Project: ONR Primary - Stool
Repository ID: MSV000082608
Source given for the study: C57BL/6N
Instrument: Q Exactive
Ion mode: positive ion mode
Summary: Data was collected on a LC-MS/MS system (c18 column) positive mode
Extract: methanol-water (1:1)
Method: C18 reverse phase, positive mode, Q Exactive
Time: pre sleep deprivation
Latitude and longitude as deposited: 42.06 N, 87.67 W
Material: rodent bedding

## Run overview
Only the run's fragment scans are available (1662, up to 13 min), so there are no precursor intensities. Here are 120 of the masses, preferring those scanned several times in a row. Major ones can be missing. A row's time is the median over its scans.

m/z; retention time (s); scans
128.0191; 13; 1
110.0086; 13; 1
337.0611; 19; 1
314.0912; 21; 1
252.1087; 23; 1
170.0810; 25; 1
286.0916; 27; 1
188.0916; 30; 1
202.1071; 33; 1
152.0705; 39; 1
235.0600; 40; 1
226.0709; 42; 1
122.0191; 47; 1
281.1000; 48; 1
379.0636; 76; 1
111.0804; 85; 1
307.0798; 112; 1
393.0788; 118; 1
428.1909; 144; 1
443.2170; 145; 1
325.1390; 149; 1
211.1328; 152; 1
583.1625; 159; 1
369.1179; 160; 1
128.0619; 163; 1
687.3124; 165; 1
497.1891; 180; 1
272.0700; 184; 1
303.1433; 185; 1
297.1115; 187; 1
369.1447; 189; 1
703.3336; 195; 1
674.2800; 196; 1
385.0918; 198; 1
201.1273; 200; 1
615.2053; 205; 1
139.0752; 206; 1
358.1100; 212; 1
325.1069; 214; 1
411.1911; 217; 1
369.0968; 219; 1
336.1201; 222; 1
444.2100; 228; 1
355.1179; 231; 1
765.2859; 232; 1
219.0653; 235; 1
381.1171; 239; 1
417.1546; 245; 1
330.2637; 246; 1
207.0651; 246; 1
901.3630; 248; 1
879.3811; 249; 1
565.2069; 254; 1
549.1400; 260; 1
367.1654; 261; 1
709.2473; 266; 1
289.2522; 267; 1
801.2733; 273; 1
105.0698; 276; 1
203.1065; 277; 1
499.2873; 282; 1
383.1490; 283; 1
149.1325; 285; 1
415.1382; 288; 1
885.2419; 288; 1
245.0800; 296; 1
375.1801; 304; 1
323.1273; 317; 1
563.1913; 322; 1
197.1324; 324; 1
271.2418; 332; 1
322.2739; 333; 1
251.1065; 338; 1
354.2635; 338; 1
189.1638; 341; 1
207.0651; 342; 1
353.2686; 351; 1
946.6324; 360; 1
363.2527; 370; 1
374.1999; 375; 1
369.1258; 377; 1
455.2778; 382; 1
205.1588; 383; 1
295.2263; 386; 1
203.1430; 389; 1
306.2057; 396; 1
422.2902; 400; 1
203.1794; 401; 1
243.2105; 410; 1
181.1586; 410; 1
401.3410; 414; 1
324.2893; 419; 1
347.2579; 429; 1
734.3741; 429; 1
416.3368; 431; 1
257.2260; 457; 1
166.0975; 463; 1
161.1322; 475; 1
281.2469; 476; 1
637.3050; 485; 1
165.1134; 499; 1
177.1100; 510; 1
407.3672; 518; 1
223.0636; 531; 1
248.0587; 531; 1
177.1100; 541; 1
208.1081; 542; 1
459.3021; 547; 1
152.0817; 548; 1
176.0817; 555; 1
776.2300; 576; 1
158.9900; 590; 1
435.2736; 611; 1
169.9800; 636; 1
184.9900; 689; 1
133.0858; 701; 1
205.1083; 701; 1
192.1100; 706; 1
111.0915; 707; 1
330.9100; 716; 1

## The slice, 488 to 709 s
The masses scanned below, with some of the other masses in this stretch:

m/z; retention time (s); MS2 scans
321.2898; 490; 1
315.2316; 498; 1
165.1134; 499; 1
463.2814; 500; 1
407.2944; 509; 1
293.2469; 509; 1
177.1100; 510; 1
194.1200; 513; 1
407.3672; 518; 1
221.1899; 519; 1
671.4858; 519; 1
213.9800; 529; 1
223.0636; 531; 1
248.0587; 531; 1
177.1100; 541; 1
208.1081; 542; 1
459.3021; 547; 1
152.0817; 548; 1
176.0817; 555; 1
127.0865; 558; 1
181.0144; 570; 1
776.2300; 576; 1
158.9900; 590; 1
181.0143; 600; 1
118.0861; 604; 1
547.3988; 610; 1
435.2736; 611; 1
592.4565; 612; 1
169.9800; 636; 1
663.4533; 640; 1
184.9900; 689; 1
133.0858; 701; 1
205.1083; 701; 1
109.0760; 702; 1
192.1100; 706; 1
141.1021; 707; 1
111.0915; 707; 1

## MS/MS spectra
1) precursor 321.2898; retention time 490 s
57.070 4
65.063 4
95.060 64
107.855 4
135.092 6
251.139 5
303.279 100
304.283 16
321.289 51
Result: Likely formula C20H36N2O ([M+H]+, ion C20H37N2O+).
Assigned peaks:
m/z 57.070 C4H9+
m/z 95.060 C5H7N2+
m/z 135.092 C8H11N2+
m/z 303.279 C20H35N2+
m/z 321.289 C20H37N2O+ precursor

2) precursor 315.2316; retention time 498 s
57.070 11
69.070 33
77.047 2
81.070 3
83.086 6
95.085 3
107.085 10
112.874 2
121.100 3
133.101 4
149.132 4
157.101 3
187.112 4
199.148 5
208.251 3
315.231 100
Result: Composition C21H31O2+; not identified further.
Assigned peaks:
m/z 57.070 C4H9+
m/z 69.070 C5H9+
m/z 81.070 C6H9+
m/z 83.086 C6H11+
m/z 95.085 C7H11+
m/z 107.085 C8H11+
m/z 121.100 C9H13+
m/z 133.101 C10H13+
m/z 149.132 C11H17+
m/z 157.101 C12H13+
m/z 187.112 C13H15O+
m/z 199.148 C15H19+
m/z 315.231 C21H31O2+ precursor
Ranked candidates for C21H30O2 [M+H]+:
delta9-Tetrahydrocannabinol, CCCCCc1cc(O)c2c(c1)OC(C)(C)C1CCC(C)=CC21: 20%
none of these: 80%

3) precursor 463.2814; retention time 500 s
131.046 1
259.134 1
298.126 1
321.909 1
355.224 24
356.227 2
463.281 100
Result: Likely formula C28H40O4 ([M+Na]+, ion C28H40NaO4+).
Assigned peaks:
m/z 355.224 C21H32NaO3+
m/z 463.281 C28H40NaO4+ precursor
Ranked candidates for C28H40O4 [M+Na]+:
Jiangxienone, CC(C)C(C)C=CC(C)C1CCC2C(=CC(=O)OC3(C)CCC=CC3=O)C(=O)CCC21C: 48%
none of these: 52%

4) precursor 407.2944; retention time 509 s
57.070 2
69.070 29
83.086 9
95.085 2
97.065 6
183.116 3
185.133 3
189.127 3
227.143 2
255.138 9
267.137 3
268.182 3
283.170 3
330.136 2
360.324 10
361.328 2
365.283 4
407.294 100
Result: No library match. No confident formula. Neutral losses: C2H2O to 365.283. Low-mass fragments fit 97.065 C6H9O+, 95.085 C7H11+, 83.086 C6H11+, 69.070 C5H9+, 57.070 C4H9+.

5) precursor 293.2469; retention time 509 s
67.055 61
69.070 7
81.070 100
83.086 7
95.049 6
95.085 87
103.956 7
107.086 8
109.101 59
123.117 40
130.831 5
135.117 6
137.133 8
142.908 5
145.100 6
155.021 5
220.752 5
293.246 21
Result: Composition C19H33O2+; not identified further.
Assigned peaks:
m/z 67.055 C5H7+
m/z 69.070 C5H9+
m/z 81.070 C6H9+
m/z 83.086 C6H11+
m/z 95.049 C6H7O+
m/z 95.085 C7H11+
m/z 107.086 C8H11+
m/z 109.101 C8H13+
m/z 123.117 C9H15+
m/z 135.117 C10H15+
m/z 137.133 C10H17+
m/z 145.100 C11H13+
m/z 293.246 C19H33O2+ precursor

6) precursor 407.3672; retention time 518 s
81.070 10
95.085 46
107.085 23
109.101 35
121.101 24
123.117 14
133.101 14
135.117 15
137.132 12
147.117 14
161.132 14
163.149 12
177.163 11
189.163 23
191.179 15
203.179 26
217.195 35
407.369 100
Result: Composition C30H47+; not identified further.
Assigned peaks:
m/z 81.070 C6H9+
m/z 95.085 C7H11+
m/z 107.085 C8H11+
m/z 109.101 C8H13+
m/z 121.101 C9H13+
m/z 123.117 C9H15+
m/z 133.101 C10H13+
m/z 135.117 C10H15+
m/z 137.132 C10H17+
m/z 147.117 C11H15+
m/z 161.132 C12H17+
m/z 163.149 C12H19+
m/z 177.163 C13H21+
m/z 189.163 C14H21+
m/z 191.179 C14H23+
m/z 203.179 C15H23+
m/z 217.195 C16H25+
m/z 407.369 C30H47+ precursor

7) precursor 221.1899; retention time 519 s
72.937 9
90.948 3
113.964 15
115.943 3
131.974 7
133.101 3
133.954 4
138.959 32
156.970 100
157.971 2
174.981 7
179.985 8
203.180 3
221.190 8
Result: Reads as inorganic or metal-containing ion.

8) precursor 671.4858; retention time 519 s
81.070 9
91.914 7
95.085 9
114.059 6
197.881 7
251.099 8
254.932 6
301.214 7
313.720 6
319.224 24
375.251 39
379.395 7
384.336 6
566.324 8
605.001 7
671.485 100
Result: Likely formula C39H68O7 ([M+Na]+, ion C39H68NaO7+).
Assigned peaks:
m/z 81.070 C6H9+
m/z 95.085 C7H11+
m/z 301.214 C18H30NaO2+
m/z 319.224 C18H32NaO3+
m/z 375.251 C21H36NaO4+
m/z 379.395 C26H51O+
m/z 671.485 C39H68NaO7+ precursor

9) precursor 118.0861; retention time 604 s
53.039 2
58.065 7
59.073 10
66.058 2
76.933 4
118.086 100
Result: Composition C5H12NO2+; not identified further.
Assigned peaks:
m/z 53.039 C4H5+
m/z 58.065 C3H8N+
m/z 118.086 C5H12NO2+ precursor

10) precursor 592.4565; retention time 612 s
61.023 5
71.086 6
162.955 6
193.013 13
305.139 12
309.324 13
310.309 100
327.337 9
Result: Composition C35H62NO6+; not identified further.
Assigned peaks:
m/z 71.086 C5H11+
m/z 193.013 C9H5O5+
m/z 305.139 C17H21O5+
m/z 310.309 C20H40NO+

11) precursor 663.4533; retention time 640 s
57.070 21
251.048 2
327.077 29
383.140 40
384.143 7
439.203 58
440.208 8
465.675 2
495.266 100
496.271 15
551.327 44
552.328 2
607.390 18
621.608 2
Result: Composition C42H64O4P+; not identified further. Likely class: Organic phosphoric acids and derivatives.
Assigned peaks:
m/z 57.070 C4H9+
m/z 327.077 C18H16O4P+
m/z 383.140 C22H24O4P+
m/z 439.203 C26H32O4P+
m/z 495.266 C30H40O4P+
m/z 551.327 C34H48O4P+
m/z 607.390 C38H56O4P+

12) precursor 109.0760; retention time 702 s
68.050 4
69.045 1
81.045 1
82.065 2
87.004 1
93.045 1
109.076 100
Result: Composition C6H9N2+; not identified further.
Assigned peaks:
m/z 68.050 C4H6N+
m/z 69.045 C3H5N2+
m/z 81.045 C4H5N2+
m/z 82.065 C5H8N+
m/z 93.045 C5H5N2+
m/z 109.076 C6H9N2+ precursor

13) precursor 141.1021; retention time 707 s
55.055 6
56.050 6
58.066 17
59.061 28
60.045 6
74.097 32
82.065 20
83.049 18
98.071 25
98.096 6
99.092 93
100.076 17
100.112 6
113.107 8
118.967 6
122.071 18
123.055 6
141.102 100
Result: Composition C7H13N2O+; not identified further.
Assigned peaks:
m/z 55.055 C4H7+
m/z 56.050 C3H6N+
m/z 58.066 C3H8N+
m/z 59.061 C2H7N2+
m/z 60.045 C2H6NO+
m/z 74.097 C4H12N+
m/z 82.065 C5H8N+
m/z 83.049 C5H7O+
m/z 98.096 C6H12N+
m/z 99.092 C5H11N2+
m/z 100.076 C5H10NO+
m/z 113.107 C6H13N2+
m/z 141.102 C7H13N2O+ precursor

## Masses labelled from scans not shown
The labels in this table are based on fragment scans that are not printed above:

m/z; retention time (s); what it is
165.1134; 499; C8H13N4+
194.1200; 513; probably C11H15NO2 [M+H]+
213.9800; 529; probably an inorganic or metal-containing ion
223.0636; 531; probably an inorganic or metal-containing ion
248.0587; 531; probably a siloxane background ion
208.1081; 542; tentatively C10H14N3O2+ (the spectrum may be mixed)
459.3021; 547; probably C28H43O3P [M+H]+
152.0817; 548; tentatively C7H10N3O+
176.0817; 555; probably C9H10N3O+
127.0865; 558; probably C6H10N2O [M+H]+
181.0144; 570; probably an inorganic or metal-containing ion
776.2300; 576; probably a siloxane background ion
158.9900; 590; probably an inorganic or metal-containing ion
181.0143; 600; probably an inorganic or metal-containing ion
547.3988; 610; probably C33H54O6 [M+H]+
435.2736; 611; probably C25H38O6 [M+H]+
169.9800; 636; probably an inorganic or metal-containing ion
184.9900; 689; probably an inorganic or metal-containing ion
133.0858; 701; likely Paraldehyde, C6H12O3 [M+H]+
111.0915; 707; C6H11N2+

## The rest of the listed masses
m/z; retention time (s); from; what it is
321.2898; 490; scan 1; probably C20H36N2O [M+H]+
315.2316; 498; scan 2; C21H31O2+
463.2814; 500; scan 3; probably C28H40O4 [M+Na]+
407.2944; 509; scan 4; unassigned
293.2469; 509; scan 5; C19H33O2+
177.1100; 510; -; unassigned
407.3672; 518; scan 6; C30H47+
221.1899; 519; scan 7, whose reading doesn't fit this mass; unassigned
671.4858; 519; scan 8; probably C39H68O7 [M+Na]+
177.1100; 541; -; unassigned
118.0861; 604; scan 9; C5H12NO2+
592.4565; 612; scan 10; C35H62NO6+
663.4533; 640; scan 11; C42H64O4P+
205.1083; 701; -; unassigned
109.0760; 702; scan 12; C6H9N2+
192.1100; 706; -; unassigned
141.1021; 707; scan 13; C7H13N2O+